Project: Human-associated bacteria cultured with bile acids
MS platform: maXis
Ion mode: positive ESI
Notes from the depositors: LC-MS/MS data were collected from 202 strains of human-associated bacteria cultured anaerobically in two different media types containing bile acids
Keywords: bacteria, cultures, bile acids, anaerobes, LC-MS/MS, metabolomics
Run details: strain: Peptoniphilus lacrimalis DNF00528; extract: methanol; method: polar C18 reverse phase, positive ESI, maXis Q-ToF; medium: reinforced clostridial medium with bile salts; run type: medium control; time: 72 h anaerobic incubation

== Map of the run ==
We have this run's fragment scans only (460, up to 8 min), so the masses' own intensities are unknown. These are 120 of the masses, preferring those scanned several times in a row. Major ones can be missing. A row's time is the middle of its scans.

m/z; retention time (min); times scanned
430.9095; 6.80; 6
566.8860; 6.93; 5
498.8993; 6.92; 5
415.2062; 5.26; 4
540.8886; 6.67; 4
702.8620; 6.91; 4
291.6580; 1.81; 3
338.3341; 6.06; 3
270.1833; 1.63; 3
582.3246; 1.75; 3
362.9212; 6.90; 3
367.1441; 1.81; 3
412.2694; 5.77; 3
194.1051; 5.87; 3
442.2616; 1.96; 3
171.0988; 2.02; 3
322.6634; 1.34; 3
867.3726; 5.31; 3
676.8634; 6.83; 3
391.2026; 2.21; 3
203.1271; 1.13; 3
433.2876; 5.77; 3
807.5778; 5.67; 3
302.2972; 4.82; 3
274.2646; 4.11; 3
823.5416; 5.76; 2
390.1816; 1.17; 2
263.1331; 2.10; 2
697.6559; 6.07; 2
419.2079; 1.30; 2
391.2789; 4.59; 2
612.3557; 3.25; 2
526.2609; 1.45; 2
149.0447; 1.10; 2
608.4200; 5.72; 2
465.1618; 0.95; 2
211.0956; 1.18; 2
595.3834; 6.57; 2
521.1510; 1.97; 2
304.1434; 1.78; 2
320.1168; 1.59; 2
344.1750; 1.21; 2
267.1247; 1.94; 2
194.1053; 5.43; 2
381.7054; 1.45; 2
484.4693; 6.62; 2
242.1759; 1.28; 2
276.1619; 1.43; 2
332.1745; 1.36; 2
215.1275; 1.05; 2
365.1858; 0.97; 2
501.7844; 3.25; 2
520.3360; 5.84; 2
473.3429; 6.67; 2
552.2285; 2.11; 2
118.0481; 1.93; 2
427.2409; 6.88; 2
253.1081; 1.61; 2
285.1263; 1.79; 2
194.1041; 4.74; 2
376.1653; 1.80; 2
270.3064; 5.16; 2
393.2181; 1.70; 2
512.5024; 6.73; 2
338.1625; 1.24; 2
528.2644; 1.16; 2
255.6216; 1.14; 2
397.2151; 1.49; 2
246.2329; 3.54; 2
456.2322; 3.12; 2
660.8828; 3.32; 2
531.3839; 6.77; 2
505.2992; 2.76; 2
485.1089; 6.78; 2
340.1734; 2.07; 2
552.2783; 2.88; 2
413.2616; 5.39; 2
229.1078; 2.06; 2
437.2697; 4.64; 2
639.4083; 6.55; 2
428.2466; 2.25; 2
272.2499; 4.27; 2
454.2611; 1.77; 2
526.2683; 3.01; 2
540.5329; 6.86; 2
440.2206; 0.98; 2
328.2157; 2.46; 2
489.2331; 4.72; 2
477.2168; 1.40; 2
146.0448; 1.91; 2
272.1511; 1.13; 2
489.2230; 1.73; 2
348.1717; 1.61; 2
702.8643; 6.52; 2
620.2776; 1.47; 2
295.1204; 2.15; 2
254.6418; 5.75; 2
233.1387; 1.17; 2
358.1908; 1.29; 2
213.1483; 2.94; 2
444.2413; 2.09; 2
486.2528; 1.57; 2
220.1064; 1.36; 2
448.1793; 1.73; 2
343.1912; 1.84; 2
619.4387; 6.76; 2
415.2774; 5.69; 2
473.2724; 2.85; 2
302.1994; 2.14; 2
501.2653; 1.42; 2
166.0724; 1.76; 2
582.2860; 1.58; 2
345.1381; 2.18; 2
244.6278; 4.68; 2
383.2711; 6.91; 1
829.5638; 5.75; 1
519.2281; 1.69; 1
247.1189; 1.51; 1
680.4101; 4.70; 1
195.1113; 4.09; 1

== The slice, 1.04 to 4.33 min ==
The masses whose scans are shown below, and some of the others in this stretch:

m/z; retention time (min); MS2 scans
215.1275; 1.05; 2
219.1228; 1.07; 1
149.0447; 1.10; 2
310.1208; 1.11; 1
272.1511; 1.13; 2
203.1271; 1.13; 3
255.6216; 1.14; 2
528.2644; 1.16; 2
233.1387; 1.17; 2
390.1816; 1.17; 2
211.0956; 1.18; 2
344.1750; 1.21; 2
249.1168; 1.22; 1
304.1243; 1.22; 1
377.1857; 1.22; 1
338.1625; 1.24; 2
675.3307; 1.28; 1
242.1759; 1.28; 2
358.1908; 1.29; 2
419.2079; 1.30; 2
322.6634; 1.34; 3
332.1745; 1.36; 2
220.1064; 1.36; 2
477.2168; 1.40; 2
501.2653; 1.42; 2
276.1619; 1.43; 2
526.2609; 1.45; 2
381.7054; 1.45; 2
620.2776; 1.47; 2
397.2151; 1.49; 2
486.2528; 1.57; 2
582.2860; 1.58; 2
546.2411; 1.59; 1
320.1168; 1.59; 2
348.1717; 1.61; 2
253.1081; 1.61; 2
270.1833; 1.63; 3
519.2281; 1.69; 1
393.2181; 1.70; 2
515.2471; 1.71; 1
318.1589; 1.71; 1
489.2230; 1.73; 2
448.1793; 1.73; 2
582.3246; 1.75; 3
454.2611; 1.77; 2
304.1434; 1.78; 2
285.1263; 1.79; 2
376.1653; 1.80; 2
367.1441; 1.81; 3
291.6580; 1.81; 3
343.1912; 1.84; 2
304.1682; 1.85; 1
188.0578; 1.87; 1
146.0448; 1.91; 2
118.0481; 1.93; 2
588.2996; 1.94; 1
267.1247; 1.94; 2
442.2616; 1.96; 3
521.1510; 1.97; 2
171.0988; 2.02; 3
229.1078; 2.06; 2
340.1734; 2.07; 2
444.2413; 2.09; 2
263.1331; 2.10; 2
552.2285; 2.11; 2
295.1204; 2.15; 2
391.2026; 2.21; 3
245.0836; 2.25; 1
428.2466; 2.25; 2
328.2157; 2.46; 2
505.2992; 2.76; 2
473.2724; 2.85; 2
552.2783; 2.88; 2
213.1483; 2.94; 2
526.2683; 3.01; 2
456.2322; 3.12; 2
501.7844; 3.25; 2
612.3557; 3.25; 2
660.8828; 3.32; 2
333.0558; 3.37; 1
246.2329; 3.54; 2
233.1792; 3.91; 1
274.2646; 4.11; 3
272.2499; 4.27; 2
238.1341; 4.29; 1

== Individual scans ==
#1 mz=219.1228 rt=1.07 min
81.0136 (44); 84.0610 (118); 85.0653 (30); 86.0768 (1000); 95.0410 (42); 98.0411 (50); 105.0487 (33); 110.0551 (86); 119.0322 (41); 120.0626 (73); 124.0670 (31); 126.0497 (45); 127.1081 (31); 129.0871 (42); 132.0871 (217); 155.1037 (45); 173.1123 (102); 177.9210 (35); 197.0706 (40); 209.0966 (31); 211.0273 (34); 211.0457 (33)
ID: Best ion formula, uncertain: C10H19O5+. This spectrum alone may not be enough to confirm it. Some main peaks are unassigned, so the spectrum may be mixed.

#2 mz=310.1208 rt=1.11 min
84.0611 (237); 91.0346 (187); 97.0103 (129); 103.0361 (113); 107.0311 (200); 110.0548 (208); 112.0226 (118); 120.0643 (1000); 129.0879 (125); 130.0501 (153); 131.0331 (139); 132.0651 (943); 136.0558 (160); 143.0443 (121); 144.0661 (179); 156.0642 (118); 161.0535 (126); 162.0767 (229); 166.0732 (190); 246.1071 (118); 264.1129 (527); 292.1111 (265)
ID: Mass differences fit H2O to 292.1111. Fragments with one fitting formula: 144.0661 C6H10NO3+, 143.0443 C5H7N2O3+, 132.0651 C5H10NO3+, 130.0501 C5H8NO3+. No formula scored well. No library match.

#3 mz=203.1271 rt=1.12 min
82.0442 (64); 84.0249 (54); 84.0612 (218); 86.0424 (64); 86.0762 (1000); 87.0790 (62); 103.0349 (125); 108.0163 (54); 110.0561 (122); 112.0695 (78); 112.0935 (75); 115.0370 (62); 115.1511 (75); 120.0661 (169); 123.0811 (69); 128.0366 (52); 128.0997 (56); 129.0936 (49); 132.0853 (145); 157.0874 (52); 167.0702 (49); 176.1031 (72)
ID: No formula scored well. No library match.

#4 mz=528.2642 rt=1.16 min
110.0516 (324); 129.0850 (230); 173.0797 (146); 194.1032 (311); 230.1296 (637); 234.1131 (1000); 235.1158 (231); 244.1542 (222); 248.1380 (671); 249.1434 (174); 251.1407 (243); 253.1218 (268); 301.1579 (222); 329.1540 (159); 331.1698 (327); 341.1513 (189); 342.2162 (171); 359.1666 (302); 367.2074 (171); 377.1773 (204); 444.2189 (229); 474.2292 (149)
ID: Best ion formula, uncertain: C23H38N5O9+. A better scan would help confirm this. (p = 0.70).
Peaks:
- 230.1296: C13H16N3O+
- 234.1131: C13H16NO3+
- 248.1380: C13H18N3O2+
- 251.1407: C16H17N3+•
- 253.1218: C17H17O2+
- 342.2162: C20H28N3O2+
- 367.2074: C15H31N2O8+
- 377.1773: C15H27N3O8+•
- 444.2189: C19H32N4O8+•
- 474.2292: C20H34N4O9+•
Ranked candidates for C23H37N5O9 [M+H]+:
- CC(C)CC(NCC(=O)C(O)C(O)C(O)CO)C(=O)NC(Cc1cnc[nH]1)C(=O)N1CCCC1C(=O)O (in silico): 0.11
- something else: 0.89

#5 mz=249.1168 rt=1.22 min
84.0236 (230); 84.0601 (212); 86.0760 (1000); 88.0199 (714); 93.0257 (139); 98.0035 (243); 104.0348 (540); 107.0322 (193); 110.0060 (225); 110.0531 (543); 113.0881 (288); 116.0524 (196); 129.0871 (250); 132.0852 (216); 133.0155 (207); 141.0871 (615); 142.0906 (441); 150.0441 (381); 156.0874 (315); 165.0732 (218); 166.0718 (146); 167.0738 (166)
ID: No formula scored well. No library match.

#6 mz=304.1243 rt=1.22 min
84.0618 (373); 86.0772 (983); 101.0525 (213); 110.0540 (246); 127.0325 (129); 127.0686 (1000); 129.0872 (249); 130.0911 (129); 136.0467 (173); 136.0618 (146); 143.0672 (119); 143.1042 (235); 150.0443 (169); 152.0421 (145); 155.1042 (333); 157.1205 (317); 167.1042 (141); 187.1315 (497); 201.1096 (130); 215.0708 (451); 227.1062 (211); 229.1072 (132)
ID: No formula scored well. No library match.

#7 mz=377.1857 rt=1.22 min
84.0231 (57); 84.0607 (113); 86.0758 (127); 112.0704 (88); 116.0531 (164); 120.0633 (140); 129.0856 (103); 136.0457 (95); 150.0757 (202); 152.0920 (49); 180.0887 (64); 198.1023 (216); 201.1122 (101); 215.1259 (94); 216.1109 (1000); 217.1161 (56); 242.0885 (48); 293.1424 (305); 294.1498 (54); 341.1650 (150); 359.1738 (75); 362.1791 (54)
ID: Mass differences fit 2 H2O to 341.1650. Formula candidates: C15H29N4O5S+, score 0.09. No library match.

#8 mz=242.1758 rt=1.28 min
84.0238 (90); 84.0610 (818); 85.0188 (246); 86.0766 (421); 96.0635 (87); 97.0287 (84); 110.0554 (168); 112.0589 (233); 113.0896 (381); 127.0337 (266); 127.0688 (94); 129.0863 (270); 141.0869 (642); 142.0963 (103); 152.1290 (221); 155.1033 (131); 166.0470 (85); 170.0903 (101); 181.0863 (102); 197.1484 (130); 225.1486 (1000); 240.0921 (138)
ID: Best ion formula, uncertain: C13H24NO3+. Some main peaks are unassigned, so the spectrum may be mixed.

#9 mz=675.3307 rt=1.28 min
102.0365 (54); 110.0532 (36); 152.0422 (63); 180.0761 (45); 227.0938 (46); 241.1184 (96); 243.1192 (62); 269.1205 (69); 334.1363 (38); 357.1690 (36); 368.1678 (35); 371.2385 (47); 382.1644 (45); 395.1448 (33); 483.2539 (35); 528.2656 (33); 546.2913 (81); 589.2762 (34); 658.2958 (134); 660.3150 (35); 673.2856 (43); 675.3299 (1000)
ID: Ion C27H47N8O12+, likely [M+H]+ of C27H46N8O12; structure open. A better scan would help confirm this. (p = 0.79).
Peaks:
- 180.0761: C8H10N3O2+
- 269.1205: C6H17N6O6+
- 382.1644: C19H26O8+•
- 395.1448: C18H23N2O8+
- 528.2656: C23H38N5O9+
- 589.2762: C26H37N8O8+
- 675.3299: C27H47N8O12+ (precursor)
Ranked candidates for C27H46N8O12 [M+H]+:
- CC(C)CC(NC(=O)C(CCC(=O)O)NC(=O)C(N)CCCN=C(N)N)C(=O)NC(CCC(=O)O)C(=O)NC(CCC(=O)O)C(=O)O: 0.12
- CCC(C)C(NC(=O)C(CCC(=O)O)NC(=O)C(N)CCCNC(=N)N)C(=O)NC(CCC(=O)O)C(=O)NC(CCC(=O)O)C(=O)O (in silico): 0.03
- something else: 0.85

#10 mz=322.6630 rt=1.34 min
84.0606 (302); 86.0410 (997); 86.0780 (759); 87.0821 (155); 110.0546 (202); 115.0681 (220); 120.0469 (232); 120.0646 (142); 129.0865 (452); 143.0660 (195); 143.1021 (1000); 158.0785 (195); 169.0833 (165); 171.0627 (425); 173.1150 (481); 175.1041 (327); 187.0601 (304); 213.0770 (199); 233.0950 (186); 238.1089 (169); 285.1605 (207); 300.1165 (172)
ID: Fragments with one fitting formula: 120.0646 C4H10NO3+. No formula scored well. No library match.

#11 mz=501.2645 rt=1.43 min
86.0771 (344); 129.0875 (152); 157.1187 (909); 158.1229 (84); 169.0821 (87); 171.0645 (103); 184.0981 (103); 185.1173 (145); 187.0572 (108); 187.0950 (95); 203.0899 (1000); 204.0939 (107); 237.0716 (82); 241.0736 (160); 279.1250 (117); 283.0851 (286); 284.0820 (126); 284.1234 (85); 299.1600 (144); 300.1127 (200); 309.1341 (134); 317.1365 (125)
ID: Best ion formula, uncertain: C21H37N6O8+. A better scan would help confirm this. (p = 0.65).
Peaks:
- 169.0821: C4H13N2O5+
- 171.0645: C8H11O4+
- 185.1173: C10H17O3+
- 241.0736: C14H11NO3+•
- 279.1250: C18H17NO2+•
- 284.0820: C6H14N5O8+
- 284.1234: C12H18N3O5+
- 299.1600: C14H23N2O5+
- 309.1341: C16H21O6+

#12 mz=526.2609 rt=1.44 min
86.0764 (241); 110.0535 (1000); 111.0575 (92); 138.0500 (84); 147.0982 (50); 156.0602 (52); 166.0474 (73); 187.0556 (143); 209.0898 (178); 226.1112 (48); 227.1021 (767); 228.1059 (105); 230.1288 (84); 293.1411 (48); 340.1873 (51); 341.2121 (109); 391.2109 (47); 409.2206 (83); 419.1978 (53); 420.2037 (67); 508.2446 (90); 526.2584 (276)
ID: Composition C22H36N7O8+; not identified further. A better scan would help confirm this.

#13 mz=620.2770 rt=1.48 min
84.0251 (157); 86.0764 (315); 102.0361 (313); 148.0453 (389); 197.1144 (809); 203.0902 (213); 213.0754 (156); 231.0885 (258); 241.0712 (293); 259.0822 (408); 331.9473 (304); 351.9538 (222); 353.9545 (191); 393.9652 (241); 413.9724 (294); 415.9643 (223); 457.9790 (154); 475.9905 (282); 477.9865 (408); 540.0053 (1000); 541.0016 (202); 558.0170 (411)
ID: Composition C25H42N5O13+; not identified further. A better scan would help confirm this. Some main peaks are unassigned, so the spectrum may be mixed.

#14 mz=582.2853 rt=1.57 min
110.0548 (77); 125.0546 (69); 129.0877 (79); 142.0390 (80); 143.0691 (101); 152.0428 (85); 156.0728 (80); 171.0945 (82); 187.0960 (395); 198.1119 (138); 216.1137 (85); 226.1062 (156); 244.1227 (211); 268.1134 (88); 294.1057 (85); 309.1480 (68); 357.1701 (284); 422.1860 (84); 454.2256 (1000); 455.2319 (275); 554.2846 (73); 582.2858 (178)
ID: Best ion formula, uncertain: C25H40N7O9+. A better scan would help confirm this. (p = 0.63).
Peaks:
- 187.0960: C9H15O4+
- 198.1119: C10H16NO3+
- 216.1137: C12H14N3O+
- 309.1480: C20H21O3+
- 422.1860: C15H28N5O9+
- 454.2256: C15H32N7O9+
- 582.2858: C25H40N7O9+ (precursor)

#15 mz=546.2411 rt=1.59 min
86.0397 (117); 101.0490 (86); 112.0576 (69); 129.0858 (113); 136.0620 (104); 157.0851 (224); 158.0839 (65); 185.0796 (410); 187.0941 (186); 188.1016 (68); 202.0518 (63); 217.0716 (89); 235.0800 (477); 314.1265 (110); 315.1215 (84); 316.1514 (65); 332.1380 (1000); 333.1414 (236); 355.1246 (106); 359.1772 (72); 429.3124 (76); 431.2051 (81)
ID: Best ion formula, uncertain: C22H36N5O11+. A better scan would help confirm this. (p = 0.78).
Peaks:
- 136.0620: C5H6N5+
- 157.0851: C8H13O3+
- 185.0796: C7H11N3O3+•
- 316.1514: C13H22N3O6+
- 332.1380: C17H20N2O5+•
- 359.1772: C11H27N4O9+

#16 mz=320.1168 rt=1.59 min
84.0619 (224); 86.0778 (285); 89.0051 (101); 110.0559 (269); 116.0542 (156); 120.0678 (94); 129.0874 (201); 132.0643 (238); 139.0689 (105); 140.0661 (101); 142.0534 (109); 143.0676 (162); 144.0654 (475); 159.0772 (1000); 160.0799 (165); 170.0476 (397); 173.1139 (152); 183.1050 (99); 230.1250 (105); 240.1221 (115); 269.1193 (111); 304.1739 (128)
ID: Fragments with one fitting formula: 144.0654 C6H10NO3+. No formula scored well. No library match.

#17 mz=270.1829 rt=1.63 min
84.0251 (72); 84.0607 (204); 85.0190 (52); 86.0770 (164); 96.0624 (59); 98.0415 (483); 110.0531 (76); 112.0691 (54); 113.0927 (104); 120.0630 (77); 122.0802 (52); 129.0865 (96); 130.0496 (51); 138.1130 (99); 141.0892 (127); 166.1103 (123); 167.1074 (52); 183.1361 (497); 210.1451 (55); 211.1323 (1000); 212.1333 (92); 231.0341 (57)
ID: Fragments with one fitting formula: 167.1074 C10H15O2+, 130.0496 C5H8NO3+, 122.0802 C4H12NO3+. No formula scored well. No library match.

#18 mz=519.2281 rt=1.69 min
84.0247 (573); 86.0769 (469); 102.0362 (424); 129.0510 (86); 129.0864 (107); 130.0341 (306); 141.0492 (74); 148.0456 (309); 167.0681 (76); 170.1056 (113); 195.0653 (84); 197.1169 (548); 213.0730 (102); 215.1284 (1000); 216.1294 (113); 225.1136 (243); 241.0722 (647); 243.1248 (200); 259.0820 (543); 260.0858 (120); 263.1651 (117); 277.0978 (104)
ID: Ion C21H35N4O11+, likely [M+H]+ of C21H34N4O11; structure open. (p = 0.83). Class: Polypeptides. A better scan would help confirm this.
Peaks:
- 195.0653: C10H11O4+
- 197.1169: C11H17O3+
- 225.1136: C13H13N4+
- 241.0722: C12H9N4O2+
- 243.1248: C13H15N4O+
- 263.1651: C16H23O3+
Ranked candidates for C21H34N4O11 [M+H]+:
- CC(C)CC(NC(=O)C(N)CCC(=O)O)C(=O)NC(CCC(=O)O)C(=O)NC(CCC(=O)O)C(=O)O (in silico): 0.12
- something else: 0.88

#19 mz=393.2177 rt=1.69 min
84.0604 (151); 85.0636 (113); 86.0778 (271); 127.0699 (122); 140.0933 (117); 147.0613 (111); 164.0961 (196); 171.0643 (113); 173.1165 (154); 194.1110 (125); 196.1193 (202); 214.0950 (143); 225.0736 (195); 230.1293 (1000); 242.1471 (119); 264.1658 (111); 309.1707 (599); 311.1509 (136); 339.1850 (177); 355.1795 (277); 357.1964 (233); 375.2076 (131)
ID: Best ion formula, uncertain: C24H29N2O3+.

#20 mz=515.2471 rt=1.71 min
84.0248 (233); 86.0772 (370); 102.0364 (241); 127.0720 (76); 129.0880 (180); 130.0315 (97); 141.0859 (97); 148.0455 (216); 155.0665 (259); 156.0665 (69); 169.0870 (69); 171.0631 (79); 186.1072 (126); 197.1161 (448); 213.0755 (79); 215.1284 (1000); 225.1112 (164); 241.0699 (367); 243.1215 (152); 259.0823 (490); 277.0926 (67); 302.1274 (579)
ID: Ion C21H35N6O9+, likely [M+H]+ of C21H34N6O9; structure open. A better scan would help confirm this. (p = 0.86).
Peaks:
- 155.0665: C3H11N2O5+
- 213.0755: C10H13O5+
- 225.1112: C12H17O4+
- 241.0699: C11H13O6+
- 302.1274: C16H18N2O4+•
Ranked candidates for C21H34N6O9 [M+H]+:
- CC(C)C(NC(=O)C(N)CC(N)=O)C(=O)N1CCCC1C(=O)NCC(=O)NC(CCC(=O)O)C(=O)O (in silico): 0.11
- something else: 0.89

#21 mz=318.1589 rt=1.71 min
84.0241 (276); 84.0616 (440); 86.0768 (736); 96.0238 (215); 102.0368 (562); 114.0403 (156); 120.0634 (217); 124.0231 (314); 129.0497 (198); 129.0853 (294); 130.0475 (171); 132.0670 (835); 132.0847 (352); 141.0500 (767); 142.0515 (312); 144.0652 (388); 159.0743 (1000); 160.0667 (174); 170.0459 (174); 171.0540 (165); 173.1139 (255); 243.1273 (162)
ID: Mass differences fit C2H5NO2 to 243.1273. Fragments with one fitting formula: 144.0652 C6H10NO3+. No formula scored well. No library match.

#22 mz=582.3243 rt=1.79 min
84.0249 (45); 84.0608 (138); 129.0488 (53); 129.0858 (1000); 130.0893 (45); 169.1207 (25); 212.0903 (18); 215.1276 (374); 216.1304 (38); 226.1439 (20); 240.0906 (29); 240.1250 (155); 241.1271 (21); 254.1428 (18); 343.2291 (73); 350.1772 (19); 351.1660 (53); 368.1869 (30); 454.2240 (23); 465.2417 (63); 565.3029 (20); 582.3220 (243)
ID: Best ion formula, uncertain: C26H44N7O8+. A better scan would help confirm this.

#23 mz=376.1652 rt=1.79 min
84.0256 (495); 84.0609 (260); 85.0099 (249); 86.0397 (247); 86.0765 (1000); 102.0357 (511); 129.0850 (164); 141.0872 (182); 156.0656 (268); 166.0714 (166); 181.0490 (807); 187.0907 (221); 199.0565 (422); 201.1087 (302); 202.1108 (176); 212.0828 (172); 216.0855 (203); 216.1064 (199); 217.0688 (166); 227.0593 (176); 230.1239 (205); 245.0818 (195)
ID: Best ion formula, uncertain: C19H23FN3O4+. A better scan would help confirm this. (p = 0.72).
Peaks:
- 86.0397: C4H5FN+
- 102.0357: C4H5FNO+
- 156.0656: C7H10NO3+
- 181.0490: C9H9O4+
- 187.0907: C13H12F+
- 199.0565: C13H8FO+
- 216.1064: C13H13FN2+•
- 245.0818: C14H13O4+

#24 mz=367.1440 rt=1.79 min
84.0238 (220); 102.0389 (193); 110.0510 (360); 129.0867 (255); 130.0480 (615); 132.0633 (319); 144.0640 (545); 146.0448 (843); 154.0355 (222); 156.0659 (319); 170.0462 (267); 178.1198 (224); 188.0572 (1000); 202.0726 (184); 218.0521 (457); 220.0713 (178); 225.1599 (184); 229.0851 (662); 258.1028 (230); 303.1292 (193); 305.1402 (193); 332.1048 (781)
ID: Mass differences fit CH2O2 + H2O to 303.1292. Fragments with one fitting formula: 156.0659 C7H10NO3+. No formula scored well. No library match.

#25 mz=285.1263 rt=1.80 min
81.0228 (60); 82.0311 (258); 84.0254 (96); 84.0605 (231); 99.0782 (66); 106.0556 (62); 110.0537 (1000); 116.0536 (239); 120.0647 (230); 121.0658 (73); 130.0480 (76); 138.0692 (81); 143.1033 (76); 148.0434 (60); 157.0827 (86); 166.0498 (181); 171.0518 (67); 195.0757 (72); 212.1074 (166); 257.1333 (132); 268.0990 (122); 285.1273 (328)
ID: Mass differences fit NH3 to 268.0990. Fragments with one fitting formula: 120.0647 C4H10NO3+. No formula scored well. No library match.

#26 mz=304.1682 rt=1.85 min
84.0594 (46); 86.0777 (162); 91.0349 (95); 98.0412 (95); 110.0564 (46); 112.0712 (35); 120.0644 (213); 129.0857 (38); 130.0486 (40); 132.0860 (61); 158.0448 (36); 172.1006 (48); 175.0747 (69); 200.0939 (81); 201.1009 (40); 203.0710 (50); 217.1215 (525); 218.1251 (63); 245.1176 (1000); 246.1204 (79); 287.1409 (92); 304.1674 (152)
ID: Formula candidates: C14H27NO4P+, score 0.24. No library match.

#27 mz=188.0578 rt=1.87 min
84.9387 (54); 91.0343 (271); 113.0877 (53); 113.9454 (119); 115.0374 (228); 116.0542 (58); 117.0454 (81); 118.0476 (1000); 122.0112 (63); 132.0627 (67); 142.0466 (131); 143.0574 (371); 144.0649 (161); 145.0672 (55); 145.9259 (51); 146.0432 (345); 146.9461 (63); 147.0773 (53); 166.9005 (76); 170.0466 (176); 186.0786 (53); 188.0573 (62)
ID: Mass differences fit H2O to 170.0466. No formula scored well. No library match.

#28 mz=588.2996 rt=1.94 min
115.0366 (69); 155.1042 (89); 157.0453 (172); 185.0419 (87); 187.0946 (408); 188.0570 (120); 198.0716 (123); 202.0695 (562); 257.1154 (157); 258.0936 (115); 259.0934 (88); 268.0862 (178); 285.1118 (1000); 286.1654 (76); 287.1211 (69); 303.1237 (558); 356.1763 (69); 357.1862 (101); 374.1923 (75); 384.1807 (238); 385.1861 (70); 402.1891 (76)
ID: Best ion formula, uncertain: C24H42N7O10+. A better scan would help confirm this. (p = 0.75).
Peaks:
- 157.0453: C2H9N2O6+
- 188.0570: C8H6N5O+
- 198.0716: C4H12N3O6+
- 202.0695: C6H10N4O4+•
- 257.1154: C12H13N6O+
- 268.0862: C18H10N3+
- 356.1763: C11H26N5O8+
- 374.1923: C16H28N3O7+

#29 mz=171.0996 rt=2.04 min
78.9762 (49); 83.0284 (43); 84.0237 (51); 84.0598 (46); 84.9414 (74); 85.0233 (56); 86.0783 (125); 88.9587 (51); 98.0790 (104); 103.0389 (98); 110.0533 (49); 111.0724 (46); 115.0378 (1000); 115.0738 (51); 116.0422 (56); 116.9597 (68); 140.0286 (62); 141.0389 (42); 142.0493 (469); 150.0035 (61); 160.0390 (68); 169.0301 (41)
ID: Mass differences fit C4H8 to 115.0378. Fragments with one fitting formula: 103.0389 C4H7O3+. No formula scored well. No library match.

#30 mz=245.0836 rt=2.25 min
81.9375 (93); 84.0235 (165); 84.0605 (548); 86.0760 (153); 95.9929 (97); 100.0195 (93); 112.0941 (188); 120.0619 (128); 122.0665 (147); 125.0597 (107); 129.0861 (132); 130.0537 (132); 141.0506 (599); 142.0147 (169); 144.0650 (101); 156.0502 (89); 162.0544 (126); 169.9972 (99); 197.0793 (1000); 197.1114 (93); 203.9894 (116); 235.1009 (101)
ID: Mass differences fit CH4S to 197.0793. No formula scored well. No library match.

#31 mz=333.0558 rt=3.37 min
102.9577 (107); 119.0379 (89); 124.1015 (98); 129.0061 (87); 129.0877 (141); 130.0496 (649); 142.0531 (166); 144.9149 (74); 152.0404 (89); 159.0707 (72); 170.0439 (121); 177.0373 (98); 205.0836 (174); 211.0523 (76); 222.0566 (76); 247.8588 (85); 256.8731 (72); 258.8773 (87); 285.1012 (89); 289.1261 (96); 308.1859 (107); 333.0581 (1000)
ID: Fragments with one fitting formula: 130.0496 C5H8NO3+. No formula scored well. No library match.

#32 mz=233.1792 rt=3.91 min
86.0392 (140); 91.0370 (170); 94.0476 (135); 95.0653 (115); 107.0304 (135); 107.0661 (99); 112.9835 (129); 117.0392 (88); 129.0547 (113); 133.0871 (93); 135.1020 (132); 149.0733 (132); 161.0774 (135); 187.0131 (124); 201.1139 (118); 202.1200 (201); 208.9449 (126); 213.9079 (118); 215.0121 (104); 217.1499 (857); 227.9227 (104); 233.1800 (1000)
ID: No formula scored well. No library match.

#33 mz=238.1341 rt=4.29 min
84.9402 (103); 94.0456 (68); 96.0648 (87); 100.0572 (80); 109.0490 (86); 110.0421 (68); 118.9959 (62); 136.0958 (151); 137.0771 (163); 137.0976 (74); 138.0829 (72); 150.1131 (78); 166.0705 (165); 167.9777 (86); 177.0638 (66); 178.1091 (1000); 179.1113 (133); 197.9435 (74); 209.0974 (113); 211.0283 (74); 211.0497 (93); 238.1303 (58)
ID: No formula scored well. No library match.

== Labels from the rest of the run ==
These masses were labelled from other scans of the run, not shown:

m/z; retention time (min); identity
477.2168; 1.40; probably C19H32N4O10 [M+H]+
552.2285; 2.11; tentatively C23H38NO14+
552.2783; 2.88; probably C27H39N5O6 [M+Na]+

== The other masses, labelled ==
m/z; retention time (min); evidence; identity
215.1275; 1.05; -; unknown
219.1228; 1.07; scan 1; tentatively C10H19O5+ (the spectrum may be mixed)
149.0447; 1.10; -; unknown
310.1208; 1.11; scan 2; unknown
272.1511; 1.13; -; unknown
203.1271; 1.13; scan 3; unknown
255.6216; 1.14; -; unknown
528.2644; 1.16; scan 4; tentatively C23H38N5O9+
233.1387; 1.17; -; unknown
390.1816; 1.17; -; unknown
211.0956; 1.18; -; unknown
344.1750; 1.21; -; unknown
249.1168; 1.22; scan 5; unknown
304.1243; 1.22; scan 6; unknown
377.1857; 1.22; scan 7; unknown
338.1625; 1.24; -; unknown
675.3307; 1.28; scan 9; probably C27H46N8O12 [M+H]+
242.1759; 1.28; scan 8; tentatively C13H24NO3+ (the spectrum may be mixed)
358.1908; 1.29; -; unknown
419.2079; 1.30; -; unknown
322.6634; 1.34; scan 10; unknown
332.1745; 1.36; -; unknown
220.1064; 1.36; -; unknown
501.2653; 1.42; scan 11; tentatively C21H37N6O8+
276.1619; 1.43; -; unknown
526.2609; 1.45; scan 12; probably C22H36N7O8+
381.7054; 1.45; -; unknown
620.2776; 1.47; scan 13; probably C25H42N5O13+ (the spectrum may be mixed)
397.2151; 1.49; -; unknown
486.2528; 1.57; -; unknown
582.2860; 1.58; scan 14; tentatively C25H40N7O9+
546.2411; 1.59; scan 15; tentatively C22H36N5O11+
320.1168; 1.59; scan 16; unknown
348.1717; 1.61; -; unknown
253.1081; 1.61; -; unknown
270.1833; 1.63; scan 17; unknown
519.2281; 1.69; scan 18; probably C21H34N4O11 [M+H]+
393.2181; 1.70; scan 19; tentatively C24H29N2O3+
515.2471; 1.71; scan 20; probably C21H34N6O9 [M+H]+
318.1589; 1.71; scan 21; unknown
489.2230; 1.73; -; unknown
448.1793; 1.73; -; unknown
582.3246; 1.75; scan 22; tentatively C26H44N7O8+
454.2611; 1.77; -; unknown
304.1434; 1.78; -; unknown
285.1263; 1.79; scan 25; unknown
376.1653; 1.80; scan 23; tentatively C19H23FN3O4+
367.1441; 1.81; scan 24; unknown
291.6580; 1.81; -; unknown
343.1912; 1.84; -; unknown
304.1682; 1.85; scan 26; unknown
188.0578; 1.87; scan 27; unknown
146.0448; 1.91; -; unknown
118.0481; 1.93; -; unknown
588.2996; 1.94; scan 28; tentatively C24H42N7O10+
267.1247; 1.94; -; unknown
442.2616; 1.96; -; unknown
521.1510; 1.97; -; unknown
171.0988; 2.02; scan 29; unknown
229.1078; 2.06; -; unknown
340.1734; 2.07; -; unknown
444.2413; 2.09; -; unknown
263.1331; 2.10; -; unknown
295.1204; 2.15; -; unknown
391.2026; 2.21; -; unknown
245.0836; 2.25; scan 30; unknown
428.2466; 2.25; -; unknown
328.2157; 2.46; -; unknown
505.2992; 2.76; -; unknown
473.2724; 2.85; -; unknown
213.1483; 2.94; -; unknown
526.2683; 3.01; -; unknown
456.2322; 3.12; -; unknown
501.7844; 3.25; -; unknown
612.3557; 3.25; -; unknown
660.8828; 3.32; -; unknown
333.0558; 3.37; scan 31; unknown
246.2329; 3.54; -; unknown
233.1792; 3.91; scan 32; unknown
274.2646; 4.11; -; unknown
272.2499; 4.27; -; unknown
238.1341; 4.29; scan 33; unknown